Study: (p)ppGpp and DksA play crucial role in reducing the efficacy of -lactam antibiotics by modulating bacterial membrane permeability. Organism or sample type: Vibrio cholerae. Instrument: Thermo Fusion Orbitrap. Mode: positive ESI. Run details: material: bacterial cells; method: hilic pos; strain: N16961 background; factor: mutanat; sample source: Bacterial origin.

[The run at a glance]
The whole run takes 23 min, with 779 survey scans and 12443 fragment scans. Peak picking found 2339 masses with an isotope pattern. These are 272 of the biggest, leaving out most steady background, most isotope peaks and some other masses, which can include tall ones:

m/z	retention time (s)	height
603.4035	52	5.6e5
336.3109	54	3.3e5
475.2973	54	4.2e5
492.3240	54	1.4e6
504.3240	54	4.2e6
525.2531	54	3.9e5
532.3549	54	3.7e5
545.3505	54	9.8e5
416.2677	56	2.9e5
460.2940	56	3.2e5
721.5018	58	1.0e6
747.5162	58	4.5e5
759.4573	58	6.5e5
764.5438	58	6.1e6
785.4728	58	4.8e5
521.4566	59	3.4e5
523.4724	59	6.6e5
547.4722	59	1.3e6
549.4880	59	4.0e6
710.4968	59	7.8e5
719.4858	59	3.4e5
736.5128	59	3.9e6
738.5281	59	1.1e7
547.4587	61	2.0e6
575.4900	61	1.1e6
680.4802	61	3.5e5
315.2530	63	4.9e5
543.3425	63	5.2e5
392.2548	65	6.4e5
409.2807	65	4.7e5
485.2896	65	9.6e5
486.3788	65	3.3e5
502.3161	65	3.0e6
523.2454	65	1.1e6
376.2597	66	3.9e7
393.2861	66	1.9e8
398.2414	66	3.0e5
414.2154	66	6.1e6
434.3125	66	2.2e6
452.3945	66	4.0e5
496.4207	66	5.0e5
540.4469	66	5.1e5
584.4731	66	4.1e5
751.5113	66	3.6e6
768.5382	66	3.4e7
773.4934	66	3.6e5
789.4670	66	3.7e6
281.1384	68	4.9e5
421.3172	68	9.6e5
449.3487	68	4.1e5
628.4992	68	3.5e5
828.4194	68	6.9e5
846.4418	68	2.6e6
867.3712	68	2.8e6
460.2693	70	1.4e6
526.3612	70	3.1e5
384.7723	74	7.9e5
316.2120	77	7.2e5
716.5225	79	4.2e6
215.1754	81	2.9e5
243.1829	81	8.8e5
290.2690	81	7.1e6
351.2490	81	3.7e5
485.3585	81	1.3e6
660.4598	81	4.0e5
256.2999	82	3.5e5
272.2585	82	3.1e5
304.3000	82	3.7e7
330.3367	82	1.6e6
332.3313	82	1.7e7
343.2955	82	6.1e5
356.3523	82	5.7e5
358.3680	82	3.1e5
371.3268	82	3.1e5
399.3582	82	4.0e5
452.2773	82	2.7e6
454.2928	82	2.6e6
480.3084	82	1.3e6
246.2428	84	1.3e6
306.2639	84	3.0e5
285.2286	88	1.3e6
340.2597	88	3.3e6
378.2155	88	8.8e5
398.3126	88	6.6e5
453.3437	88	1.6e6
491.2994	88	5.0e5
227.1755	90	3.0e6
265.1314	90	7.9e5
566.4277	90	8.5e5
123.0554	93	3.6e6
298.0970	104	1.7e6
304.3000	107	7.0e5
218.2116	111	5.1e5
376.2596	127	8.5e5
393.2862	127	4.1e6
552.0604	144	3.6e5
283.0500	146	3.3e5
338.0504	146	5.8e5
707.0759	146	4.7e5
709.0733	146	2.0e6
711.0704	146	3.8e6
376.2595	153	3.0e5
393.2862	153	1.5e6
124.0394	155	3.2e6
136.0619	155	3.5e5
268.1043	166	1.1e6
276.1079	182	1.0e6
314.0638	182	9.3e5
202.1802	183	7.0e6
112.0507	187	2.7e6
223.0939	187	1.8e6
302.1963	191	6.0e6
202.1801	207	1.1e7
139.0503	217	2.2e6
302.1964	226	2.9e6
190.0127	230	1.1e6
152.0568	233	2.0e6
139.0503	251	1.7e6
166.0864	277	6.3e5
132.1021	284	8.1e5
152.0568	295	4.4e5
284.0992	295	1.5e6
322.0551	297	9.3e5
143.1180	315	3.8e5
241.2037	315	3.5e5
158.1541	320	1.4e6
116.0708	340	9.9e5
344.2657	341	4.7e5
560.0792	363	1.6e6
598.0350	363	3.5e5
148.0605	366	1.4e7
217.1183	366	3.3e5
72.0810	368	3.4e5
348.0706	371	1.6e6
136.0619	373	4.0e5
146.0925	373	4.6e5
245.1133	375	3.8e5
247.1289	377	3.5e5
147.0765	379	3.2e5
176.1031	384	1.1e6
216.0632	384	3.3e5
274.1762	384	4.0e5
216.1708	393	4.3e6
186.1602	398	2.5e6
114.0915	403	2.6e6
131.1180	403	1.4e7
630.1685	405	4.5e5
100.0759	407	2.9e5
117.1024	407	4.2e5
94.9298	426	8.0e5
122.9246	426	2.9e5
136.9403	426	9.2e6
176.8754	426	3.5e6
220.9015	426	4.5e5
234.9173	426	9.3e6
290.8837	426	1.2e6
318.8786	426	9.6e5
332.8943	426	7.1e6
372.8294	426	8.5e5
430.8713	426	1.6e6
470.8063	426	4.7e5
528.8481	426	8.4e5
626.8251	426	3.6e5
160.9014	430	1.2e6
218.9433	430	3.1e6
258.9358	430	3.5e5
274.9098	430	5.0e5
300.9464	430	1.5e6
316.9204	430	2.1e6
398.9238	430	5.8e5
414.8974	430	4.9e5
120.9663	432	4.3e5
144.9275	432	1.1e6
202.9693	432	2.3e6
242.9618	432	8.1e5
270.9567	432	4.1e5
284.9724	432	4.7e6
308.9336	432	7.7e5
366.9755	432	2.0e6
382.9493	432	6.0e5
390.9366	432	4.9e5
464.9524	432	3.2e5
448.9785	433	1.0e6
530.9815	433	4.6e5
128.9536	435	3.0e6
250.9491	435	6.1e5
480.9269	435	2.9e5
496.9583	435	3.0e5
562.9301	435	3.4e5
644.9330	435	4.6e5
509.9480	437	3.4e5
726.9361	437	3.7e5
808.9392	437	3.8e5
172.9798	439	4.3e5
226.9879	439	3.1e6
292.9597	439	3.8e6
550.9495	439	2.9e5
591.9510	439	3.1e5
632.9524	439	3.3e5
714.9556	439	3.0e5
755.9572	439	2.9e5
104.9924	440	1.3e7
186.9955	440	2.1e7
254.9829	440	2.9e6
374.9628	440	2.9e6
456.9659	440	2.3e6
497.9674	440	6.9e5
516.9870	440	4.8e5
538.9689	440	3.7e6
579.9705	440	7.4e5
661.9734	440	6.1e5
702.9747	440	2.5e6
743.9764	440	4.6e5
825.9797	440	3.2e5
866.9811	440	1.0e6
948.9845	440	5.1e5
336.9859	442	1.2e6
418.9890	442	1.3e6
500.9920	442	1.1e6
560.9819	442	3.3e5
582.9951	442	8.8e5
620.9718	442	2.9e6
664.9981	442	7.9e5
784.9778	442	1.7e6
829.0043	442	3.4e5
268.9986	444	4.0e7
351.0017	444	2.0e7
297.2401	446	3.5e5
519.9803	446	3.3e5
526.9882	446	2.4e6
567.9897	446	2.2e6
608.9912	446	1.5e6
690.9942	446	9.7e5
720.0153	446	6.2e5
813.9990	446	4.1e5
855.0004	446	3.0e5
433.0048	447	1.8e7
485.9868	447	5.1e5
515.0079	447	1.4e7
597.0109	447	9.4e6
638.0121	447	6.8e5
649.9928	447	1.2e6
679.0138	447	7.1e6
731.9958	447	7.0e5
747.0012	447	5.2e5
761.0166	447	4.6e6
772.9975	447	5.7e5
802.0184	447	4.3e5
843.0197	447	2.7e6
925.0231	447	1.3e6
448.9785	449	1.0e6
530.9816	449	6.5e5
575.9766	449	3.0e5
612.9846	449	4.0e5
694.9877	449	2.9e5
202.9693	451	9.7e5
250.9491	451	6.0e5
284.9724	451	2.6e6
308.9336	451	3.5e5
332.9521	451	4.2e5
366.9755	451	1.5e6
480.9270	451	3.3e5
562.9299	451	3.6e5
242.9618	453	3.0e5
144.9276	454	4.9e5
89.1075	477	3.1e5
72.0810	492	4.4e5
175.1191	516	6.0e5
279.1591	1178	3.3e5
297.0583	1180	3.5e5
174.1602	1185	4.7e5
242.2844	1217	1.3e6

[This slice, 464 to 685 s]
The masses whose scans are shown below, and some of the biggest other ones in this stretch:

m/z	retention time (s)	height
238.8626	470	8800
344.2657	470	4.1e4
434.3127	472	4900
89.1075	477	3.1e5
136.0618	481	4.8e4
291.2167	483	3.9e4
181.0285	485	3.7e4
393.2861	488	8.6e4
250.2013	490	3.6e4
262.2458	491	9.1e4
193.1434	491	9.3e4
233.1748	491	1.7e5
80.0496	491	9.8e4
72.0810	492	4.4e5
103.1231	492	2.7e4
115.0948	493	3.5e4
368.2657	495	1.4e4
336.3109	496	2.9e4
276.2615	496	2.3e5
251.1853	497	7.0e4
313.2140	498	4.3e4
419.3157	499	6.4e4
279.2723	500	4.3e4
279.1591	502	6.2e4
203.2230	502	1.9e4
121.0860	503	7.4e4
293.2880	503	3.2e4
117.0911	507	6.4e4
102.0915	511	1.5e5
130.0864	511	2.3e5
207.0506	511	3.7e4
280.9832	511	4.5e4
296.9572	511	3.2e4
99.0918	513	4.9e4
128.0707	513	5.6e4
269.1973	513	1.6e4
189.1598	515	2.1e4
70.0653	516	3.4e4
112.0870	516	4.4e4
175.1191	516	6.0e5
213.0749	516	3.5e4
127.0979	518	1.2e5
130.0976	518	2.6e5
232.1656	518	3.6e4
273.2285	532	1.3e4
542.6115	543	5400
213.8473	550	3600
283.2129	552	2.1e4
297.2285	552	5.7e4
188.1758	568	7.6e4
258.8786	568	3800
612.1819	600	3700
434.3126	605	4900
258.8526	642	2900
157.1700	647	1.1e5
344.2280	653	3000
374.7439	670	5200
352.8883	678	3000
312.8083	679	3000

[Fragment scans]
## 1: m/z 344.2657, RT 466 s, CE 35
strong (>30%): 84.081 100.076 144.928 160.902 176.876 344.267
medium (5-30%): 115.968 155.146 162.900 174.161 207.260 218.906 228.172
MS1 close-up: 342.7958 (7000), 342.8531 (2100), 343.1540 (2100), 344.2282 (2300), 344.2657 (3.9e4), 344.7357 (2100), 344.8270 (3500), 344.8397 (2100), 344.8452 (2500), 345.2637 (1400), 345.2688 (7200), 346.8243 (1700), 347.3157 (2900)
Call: No annotation.

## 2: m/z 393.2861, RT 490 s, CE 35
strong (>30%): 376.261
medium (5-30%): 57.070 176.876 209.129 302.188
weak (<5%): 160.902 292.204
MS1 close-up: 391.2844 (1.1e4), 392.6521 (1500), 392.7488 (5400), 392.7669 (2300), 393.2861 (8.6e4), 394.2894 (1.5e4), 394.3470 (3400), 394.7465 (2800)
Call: Tentatively CC(C)(C)C(=O)Nc1cc(NC(=O)C(C)(C)C)cc(NC(=O)C(C)(C)C)c1 or a related isomer (C21H33N3O3, [M+NH4]+). Likely class: Benzene and substituted derivatives.
Structure candidates for C21H33N3O3 [M+NH4]+, most likely first: CC(C)(C)C(=O)Nc1cc(NC(=O)C(C)(C)C)cc(NC(=O)C(C)(C)C)c1 0.43; not listed 0.57
Peak formulas, by exact mass: 376.261 = C21H34N3O3+; 209.129 = C11H17N2O2+; 57.070 = C4H9+

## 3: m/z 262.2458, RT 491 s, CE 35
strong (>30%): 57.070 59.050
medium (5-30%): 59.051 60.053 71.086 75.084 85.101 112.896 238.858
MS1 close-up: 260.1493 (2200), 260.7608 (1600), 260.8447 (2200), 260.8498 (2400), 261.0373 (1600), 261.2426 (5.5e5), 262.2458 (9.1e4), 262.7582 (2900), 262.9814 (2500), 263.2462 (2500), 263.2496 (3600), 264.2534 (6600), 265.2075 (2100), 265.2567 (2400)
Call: Ion C15H33O3+, likely [M+H]+ of C15H32O3; structure open. What was isolated is the M+1 isotope of that ion.

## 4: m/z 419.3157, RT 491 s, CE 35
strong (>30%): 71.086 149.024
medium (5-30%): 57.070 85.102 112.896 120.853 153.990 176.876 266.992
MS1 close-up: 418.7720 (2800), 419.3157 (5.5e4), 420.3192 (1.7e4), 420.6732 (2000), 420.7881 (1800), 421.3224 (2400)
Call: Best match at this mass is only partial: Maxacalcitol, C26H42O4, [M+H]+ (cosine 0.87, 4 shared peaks). Formula candidates: C26H43O4+ 0.78. If C26H43O4+: fragment formulas: 149.024 C8H5O3+, 85.102 C6H13+, 71.086 C5H11+, 57.070 C4H9+.

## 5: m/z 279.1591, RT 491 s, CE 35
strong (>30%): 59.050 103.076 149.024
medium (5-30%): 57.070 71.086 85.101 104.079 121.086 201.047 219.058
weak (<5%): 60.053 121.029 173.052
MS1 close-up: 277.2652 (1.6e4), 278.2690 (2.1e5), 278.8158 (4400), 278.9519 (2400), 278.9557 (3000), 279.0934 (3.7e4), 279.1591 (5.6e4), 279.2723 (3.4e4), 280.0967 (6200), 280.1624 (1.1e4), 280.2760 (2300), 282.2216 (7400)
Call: Ion C16H23O4+, likely [M+H]+ of C16H22O4; structure open. The spectrum may be mixed.
Structure candidates for C16H22O4 [M+H]+, most likely first: Dibutyl phthalate, CCCCOC(=O)c1ccccc1C(=O)OCCCC 0.41; Octyl hydrogen phthalate, CCCCCCCCOC(=O)c1ccccc1C(=O)O 0.12; Diisobutyl phthalate, CC(C)COC(=O)c1ccccc1C(=O)OCC(C)C 0.09; not listed 0.38
Peak formulas, by exact mass: 149.024 = C8H5O3+; 121.086 = C5H13O3+; 121.029 = C7H5O2+; 103.076 = C5H11O2+; 85.101 = C6H13+; 71.086 = C5H11+; 59.050 = C3H7O+; 57.070 = C4H9+

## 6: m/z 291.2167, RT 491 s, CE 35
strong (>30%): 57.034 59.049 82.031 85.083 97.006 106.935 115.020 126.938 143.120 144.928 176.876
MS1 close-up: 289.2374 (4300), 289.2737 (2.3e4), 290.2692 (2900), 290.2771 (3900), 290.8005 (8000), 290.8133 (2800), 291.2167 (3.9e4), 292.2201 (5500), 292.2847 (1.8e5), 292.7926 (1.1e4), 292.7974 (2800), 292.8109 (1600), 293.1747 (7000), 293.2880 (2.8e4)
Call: Ion formula probably C15H31O5+. Some main peaks are unassigned, so the spectrum may be mixed.

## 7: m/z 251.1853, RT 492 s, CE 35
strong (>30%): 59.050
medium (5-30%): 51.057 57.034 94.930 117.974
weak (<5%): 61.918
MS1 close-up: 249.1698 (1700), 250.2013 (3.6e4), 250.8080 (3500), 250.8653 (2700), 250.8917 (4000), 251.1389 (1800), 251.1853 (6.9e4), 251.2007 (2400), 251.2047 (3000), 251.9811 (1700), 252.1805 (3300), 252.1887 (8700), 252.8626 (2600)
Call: Tentatively Tetrapropylene glycol, CC(O)COC(C)COC(C)COC(C)CO (C12H26O5, [M+H]+).
Structure candidates for C12H26O5 [M+H]+, most likely first: Tetrapropylene glycol, CC(O)COC(C)COC(C)COC(C)CO 0.51; CC(O)COC(C)COCC(C)OCC(C)O 0.06; 1-[2-[2-(2-hydroxypropoxy)propoxy]propoxy]propan-2-ol, CC(O)COCC(C)OCC(C)OCC(C)O 0.05; CC(O)COCC(C)OC(C)COCC(C)O 0.05; 3-[3-[3-(3-hydroxypropoxy)propoxy]propoxy]propan-1-ol, OCCCOCCCOCCCOCCCO 0.05; not listed 0.28
Peak formulas, by exact mass: 59.050 = C3H7O+; 57.034 = C3H5O+

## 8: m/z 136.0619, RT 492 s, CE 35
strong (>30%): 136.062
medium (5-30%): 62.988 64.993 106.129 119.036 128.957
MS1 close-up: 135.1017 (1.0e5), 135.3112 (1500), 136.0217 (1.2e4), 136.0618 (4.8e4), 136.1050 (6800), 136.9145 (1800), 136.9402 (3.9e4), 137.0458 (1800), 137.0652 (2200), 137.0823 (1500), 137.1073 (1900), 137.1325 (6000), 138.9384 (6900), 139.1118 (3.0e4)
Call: Composition C5H6N5+; not identified further.

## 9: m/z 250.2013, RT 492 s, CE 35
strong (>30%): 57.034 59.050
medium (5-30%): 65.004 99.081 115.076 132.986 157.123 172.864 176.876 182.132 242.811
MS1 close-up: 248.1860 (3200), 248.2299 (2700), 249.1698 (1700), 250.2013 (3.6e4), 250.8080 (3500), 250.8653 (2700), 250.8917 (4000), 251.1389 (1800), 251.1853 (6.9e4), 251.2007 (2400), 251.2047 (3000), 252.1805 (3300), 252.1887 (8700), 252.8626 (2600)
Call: Ion formula probably C12H28NO4+.
Structure candidates for C12H24O4 [M+NH4]+, most likely first: C=CCOCC(C)OCC(C)OCC(C)O 0.31; 2-[2-(2-prop-2-enoxypropoxy)propoxy]propan-1-ol, C=CCOC(C)COC(C)COC(C)CO 0.05; not listed 0.64
Peak formulas, by exact mass: 157.123 = C9H17O2+; 115.076 = C6H11O2+; 99.081 = C6H11O+; 59.050 = C3H7O+; 57.034 = C3H5O+

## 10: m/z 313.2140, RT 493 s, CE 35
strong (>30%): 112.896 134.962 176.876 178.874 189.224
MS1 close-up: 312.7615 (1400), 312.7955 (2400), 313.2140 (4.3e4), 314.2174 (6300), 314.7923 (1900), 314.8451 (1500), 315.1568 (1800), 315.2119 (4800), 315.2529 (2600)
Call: Composition C16H34KO3+; not identified further. This ion alone may not settle the call. Some main peaks are unassigned, so the spectrum may be mixed.

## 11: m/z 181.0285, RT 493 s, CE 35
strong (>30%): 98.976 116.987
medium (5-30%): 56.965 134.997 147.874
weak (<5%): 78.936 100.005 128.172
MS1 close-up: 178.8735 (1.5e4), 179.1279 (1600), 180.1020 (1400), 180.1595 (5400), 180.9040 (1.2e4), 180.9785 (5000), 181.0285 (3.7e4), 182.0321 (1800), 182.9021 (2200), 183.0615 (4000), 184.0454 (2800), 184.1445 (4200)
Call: Reads as inorganic or metal-containing ion.

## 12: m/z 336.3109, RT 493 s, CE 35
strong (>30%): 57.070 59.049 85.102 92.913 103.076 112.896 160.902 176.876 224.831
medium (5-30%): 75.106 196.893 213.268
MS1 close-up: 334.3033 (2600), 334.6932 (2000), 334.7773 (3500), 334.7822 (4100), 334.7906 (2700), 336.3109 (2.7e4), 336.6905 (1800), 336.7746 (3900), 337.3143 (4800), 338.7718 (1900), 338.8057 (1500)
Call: Ion formula probably C18H42NO4+. This scan alone may not settle the call.

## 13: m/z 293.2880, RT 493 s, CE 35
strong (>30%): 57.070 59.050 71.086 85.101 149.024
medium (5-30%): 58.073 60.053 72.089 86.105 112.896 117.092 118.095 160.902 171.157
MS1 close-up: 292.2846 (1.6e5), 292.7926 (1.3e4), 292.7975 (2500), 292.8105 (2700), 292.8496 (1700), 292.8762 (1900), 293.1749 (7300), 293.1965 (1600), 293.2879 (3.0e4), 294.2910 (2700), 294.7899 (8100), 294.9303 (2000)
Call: Ion C16H38NO3+, likely [M+NH4]+ of C16H34O3; structure open. What was isolated is the M+1 isotope of that ion. The spectrum may be mixed.

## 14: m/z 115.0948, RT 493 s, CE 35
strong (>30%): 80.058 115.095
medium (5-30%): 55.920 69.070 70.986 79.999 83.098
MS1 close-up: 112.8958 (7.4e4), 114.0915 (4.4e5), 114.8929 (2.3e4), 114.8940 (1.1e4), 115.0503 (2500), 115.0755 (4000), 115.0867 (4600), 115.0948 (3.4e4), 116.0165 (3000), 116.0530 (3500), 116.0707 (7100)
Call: Composition C6H12NO+; not identified further. What was isolated is the M+1 isotope of that ion. The spectrum may be mixed.

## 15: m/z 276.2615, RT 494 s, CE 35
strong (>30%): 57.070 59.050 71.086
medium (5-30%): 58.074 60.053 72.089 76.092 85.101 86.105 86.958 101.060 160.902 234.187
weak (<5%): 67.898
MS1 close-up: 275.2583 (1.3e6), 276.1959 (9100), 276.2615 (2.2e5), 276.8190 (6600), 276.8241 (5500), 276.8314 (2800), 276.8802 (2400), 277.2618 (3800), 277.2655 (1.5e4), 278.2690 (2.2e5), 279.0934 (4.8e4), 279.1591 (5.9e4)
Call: Ion C16H35O3+, likely [M+H]+ of C16H34O3; structure open. What was isolated is the M+1 isotope of that ion.

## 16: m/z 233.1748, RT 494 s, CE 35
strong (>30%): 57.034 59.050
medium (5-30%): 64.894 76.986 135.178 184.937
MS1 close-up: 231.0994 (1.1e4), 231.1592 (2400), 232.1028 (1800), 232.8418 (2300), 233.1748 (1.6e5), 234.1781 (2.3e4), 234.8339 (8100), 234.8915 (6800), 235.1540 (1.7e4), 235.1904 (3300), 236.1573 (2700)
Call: Ion formula probably C12H25O4+.
Peak formulas, by exact mass: 59.050 = C3H7O+; 57.034 = C3H5O+

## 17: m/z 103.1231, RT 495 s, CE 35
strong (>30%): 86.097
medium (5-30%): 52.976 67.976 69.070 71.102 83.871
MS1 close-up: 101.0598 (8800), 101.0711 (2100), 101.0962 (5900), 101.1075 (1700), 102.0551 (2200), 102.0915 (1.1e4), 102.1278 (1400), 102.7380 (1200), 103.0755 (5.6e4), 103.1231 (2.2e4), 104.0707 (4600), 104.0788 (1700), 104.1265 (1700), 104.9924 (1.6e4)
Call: Tentatively Cadaverine, NCCCCCN (C5H14N2, [M+H]+). The spectrum may be mixed.
Structure candidates for C5H14N2 [M+H]+, most likely first: Cadaverine, NCCCCCN 0.52; not listed 0.48
Peak formulas, by exact mass: 86.097 = C5H12N+

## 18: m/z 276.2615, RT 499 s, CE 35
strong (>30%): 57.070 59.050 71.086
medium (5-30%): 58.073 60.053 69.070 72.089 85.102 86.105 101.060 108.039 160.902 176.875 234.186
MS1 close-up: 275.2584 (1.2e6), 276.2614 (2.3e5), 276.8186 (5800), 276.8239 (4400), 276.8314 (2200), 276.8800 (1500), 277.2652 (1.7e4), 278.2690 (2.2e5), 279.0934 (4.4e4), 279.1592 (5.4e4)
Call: Ion C16H35O3+, likely [M+H]+ of C16H34O3; structure open. What was isolated is the M+1 isotope of that ion.

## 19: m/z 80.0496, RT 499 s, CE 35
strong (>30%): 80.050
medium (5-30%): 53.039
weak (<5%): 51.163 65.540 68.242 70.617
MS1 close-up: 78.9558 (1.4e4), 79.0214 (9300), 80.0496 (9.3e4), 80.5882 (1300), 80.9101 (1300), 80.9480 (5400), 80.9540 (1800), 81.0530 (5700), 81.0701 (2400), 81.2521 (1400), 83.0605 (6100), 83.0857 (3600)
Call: Composition C5H6N+; not identified further. This scan alone may not settle the call.
Peak formulas, by exact mass: 80.050 = C5H6N+ (precursor); 53.039 = C4H5+

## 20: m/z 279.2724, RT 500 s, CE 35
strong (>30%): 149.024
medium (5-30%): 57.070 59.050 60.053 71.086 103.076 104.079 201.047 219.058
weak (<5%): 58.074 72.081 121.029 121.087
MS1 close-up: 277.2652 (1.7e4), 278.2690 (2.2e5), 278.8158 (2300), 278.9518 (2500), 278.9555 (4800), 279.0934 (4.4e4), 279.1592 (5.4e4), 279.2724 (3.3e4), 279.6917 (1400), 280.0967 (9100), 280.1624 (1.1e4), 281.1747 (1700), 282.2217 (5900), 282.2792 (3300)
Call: Composition C15H36NO3+; not identified further. What was isolated is the M+1 isotope of that ion. The spectrum may be mixed.

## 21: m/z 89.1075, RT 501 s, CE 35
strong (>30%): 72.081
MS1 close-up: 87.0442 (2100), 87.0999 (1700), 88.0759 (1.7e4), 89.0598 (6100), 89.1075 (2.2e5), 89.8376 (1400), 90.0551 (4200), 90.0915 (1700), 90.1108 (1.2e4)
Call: Ion C4H13N2+, likely [M+H]+ of C4H12N2; structure open. This scan alone may not settle the call.
Structure candidates for C4H12N2 [M+H]+, most likely first: Putrescine, NCCCCN 0.33; 1,1-Dimethylethylenediamine, CN(C)CCN 0.05; N-Ethylethylenediamine, CCNCCN 0.03; not listed 0.59
Peak formulas, by exact mass: 72.081 = C4H10N+

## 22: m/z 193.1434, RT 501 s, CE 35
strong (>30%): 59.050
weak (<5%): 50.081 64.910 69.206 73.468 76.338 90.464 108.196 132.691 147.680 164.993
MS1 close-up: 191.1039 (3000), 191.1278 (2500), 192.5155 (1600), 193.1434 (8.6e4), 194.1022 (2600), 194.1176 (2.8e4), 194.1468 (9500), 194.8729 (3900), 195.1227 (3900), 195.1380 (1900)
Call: Composition C9H21O4+; not identified further.
Peak formulas, by exact mass: 59.050 = C3H7O+

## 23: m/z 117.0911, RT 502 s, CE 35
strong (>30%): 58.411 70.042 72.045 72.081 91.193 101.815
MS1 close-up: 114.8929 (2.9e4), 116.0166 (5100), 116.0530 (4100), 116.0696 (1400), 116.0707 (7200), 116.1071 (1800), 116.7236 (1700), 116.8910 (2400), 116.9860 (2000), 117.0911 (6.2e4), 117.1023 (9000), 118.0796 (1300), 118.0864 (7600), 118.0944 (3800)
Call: Composition C6H13O2+; not identified further. May be an in-source fragment. Some main peaks are unassigned, so the spectrum may be mixed.

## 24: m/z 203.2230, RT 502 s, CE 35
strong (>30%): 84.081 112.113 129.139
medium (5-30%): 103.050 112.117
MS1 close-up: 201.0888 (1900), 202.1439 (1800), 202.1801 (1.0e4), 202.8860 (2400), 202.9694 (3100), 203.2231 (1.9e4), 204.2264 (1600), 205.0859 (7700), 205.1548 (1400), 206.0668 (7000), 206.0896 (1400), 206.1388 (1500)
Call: Ion C10H27N4+, likely [M+H]+ of C10H26N4; structure open. Some main peaks are unassigned, so the spectrum may be mixed.

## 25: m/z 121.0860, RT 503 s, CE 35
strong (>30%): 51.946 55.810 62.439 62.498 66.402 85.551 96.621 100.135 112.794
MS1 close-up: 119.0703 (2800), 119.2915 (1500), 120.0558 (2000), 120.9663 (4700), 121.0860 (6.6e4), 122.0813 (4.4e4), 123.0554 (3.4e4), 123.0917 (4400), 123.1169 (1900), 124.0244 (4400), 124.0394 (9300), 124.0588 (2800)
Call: Ion formula probably C5H13O3+. This scan alone may not settle the call. Some main peaks are unassigned, so the spectrum may be mixed.

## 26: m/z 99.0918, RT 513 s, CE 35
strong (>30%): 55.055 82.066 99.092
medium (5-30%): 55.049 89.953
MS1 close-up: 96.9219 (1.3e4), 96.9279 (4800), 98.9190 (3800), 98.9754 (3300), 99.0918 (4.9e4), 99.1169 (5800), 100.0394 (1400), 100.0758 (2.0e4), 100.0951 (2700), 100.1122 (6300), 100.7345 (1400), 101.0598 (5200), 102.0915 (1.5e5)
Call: Composition C5H11N2+; not identified further.
Structure candidates for C5H10N2 [M+H]+, most likely first: piperidin-2-imine, [H]N=C1CCCCN1 0.16; 3-methylbut-3-enimidamide, C=C(C)CC(=N)N 0.06; 3-methylbut-2-enimidamide, CC(C)=CC(=N)N 0.03; not listed 0.75
Peak formulas, by exact mass: 99.092 = C5H11N2+ (precursor); 82.066 = C5H8N+; 55.055 = C4H7+

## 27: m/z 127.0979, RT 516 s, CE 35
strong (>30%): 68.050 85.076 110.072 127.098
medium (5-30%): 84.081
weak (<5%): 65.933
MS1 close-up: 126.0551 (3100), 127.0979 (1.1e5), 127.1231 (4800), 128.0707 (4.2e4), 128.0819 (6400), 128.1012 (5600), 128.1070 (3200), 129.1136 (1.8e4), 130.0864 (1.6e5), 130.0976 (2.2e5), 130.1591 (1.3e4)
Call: Ion C5H11N4+, likely [M+H]+ of C5H10N4; structure open.
Structure candidates for C5H10N4 [M+H]+, most likely first: 2-(3-cyanopropyl)guanidine, N#CCCCN=C(N)N 0.49; 5,6-dihydro-1H-pyridazine-2-carboximidamide, N=C(N)N1C=CCCN1 0.04; not listed 0.47
Peak formulas, by exact mass: 127.098 = C5H11N4+ (precursor); 110.072 = C5H8N3+; 85.076 = C4H9N2+; 68.050 = C4H6N+

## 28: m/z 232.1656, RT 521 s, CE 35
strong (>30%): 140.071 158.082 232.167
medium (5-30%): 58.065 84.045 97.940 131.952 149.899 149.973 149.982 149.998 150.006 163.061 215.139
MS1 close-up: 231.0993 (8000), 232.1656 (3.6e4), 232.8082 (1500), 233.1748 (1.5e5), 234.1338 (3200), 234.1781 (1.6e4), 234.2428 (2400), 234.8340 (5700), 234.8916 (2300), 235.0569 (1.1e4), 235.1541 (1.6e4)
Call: Ion formula probably C10H22N3O3+.
Structure candidates for C10H21N3O3 [M+H]+, most likely first: NCCCNCCNC(=O)CCCC(=O)O (in silico) 0.14; 4-[3-(3-aminopropylamino)propylamino]-4-oxobutanoic acid, NCCCNCCCNC(=O)CCC(=O)O 0.11; not listed 0.75
Peak formulas, by exact mass: 232.167 = C10H22N3O3+ (precursor); 215.139 = C10H19N2O3+; 158.082 = C7H12NO3+; 140.071 = C7H10NO2+; 84.045 = C4H6NO+; 58.065 = C3H8N+

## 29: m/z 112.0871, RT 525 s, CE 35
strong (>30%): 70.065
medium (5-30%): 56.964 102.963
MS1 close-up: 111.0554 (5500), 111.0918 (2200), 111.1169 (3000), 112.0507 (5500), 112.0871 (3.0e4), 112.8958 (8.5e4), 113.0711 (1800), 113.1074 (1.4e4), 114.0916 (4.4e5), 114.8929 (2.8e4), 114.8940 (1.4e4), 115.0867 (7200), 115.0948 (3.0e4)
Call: Composition C5H10N3+; not identified further.
Peak formulas, by exact mass: 70.065 = C4H8N+

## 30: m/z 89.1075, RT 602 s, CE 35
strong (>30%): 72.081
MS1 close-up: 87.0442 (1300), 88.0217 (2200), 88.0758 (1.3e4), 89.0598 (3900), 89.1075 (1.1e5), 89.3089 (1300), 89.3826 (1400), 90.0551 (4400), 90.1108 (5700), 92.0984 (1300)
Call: Ion C4H13N2+, likely [M+H]+ of C4H12N2; structure open. This scan alone may not settle the call.
Structure candidates for C4H12N2 [M+H]+, most likely first: Putrescine, NCCCCN 0.33; 1,1-Dimethylethylenediamine, CN(C)CCN 0.04; N-Ethylethylenediamine, CCNCCN 0.03; not listed 0.60
Peak formulas, by exact mass: 72.081 = C4H10N+

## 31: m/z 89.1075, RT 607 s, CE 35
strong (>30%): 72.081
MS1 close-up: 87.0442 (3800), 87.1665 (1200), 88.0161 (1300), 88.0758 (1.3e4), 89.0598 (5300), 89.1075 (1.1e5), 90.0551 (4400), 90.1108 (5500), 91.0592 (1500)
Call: Ion C4H13N2+, likely [M+H]+ of C4H12N2; structure open. Likely class: Organonitrogen compounds. This scan alone may not settle the call.
Structure candidates for C4H12N2 [M+H]+, most likely first: Putrescine, NCCCCN 0.13; 1,1-Dimethylethylenediamine, CN(C)CCN 0.04; N'-methylpropane-1,3-diamine, CNCCCN 0.04; N-Ethylethylenediamine, CCNCCN 0.03; not listed 0.76
Peak formulas, by exact mass: 72.081 = C4H10N+

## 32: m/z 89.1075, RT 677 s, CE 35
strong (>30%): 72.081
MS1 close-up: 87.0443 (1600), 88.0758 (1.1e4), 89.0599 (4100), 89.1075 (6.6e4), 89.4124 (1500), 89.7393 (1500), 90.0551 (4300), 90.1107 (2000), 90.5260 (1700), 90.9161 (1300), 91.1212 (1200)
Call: Ion C4H13N2+, likely [M+H]+ of C4H12N2; structure open.
Structure candidates for C4H12N2 [M+H]+, most likely first: Putrescine, NCCCCN 0.30; not listed 0.70
Peak formulas, by exact mass: 72.081 = C4H10N+

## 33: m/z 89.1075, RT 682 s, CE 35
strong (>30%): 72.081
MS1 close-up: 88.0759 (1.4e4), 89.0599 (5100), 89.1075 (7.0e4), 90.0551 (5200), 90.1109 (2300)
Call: Ion formula probably C4H13N2+. Likely class: Organonitrogen compounds.
Structure candidates for C4H12N2 [M+H]+, most likely first: Putrescine, NCCCCN 0.14; 1,1-Dimethylethylenediamine, CN(C)CCN 0.04; N-Ethylethylenediamine, CCNCCN 0.04; not listed 0.78
Peak formulas, by exact mass: 72.081 = C4H10N+

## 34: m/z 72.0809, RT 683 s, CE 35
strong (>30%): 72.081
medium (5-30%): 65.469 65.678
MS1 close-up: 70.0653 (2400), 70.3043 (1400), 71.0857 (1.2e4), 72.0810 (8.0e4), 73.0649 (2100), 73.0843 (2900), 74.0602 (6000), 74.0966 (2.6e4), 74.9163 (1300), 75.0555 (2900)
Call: Ion formula probably C4H10N+. This ion alone may not settle the call.

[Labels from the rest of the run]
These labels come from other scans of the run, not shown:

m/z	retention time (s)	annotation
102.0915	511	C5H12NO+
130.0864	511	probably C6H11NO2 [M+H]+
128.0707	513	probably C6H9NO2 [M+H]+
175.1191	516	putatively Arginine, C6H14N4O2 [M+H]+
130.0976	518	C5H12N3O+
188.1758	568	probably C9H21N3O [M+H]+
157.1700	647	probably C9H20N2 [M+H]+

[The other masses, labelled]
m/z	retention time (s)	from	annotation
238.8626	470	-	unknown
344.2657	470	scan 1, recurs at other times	unknown (perhaps background, or a peak's tail)
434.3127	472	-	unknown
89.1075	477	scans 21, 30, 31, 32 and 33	probably C4H12N2 [M+H]+
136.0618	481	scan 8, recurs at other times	probably C5H6N5+ (perhaps background, or a peak's tail)
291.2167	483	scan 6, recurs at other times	tentatively C15H31O5+ (the spectrum may be mixed) (perhaps background, or a peak's tail)
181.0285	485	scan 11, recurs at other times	probably an inorganic or metal-containing ion (perhaps background, or a peak's tail)
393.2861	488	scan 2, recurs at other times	tentatively CC(C)(C)C(=O)Nc1cc(NC(=O)C(C)(C)C)cc(NC(=O)C(C)(C)C)c1 or an isomer, C21H33N3O3 [M+NH4]+, usually a lab contaminant (perhaps background, or a peak's tail)
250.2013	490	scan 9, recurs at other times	tentatively C12H28NO4+ (perhaps background, or a peak's tail)
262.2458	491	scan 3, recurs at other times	perhaps an isotope peak of C15H33O3+ (perhaps background, or a peak's tail)
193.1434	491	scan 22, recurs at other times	C9H21O4+ (perhaps background, or a peak's tail)
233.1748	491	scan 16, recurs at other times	tentatively C12H25O4+ (perhaps background, or a peak's tail)
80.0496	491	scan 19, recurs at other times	probably C5H6N+ (perhaps background, or a peak's tail)
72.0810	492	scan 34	tentatively C4H10N+
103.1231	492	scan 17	tentatively Cadaverine, C5H14N2 [M+H]+ (the spectrum may be mixed)
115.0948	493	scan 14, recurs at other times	perhaps an isotope peak of C6H12NO+ (perhaps background, or a peak's tail)
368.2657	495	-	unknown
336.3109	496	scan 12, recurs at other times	tentatively C18H42NO4+ (perhaps background, or a peak's tail)
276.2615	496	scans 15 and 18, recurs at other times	perhaps an isotope peak of C16H35O3+ (perhaps background, or a peak's tail)
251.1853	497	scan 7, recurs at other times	tentatively Tetrapropylene glycol, C12H26O5 [M+H]+, usually a lab contaminant (perhaps background, or a peak's tail)
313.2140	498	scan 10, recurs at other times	probably C16H34KO3+ (the spectrum may be mixed) (perhaps background, or a peak's tail)
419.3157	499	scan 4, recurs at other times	unknown (perhaps background, or a peak's tail)
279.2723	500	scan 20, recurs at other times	perhaps an isotope peak of C15H36NO3+ (perhaps background, or a peak's tail)
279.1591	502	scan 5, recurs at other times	probably C16H22O4 [M+H]+ (the spectrum may be mixed) (perhaps background, or a peak's tail)
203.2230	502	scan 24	probably C10H26N4 [M+H]+ (the spectrum may be mixed)
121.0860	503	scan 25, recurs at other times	tentatively C5H13O3+ (the spectrum may be mixed) (perhaps background, or a peak's tail)
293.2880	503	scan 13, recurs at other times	perhaps an isotope peak of C16H38NO3+ (perhaps background, or a peak's tail)
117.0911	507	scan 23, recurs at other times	probably C6H13O2+ (the spectrum may be mixed) (perhaps background, or a peak's tail)
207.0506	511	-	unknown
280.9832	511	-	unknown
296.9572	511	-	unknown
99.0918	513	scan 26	C5H11N2+
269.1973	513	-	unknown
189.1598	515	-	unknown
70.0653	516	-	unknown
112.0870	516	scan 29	C5H10N3+
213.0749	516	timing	probably [M+K]+ of the molecule that gives 175.1191 (putatively Arginine)
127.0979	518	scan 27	probably C5H10N4 [M+H]+
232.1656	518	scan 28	tentatively C10H22N3O3+
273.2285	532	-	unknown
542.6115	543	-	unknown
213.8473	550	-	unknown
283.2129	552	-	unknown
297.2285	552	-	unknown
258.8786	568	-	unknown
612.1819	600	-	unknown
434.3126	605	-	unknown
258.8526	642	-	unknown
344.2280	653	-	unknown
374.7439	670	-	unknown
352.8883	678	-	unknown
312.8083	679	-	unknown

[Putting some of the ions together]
- At 516 s, 2 masses probably come from one molecule, putatively Arginine (C6H14N4O2): 175.1191 [M+H]+ and 213.0749 [M+K]+.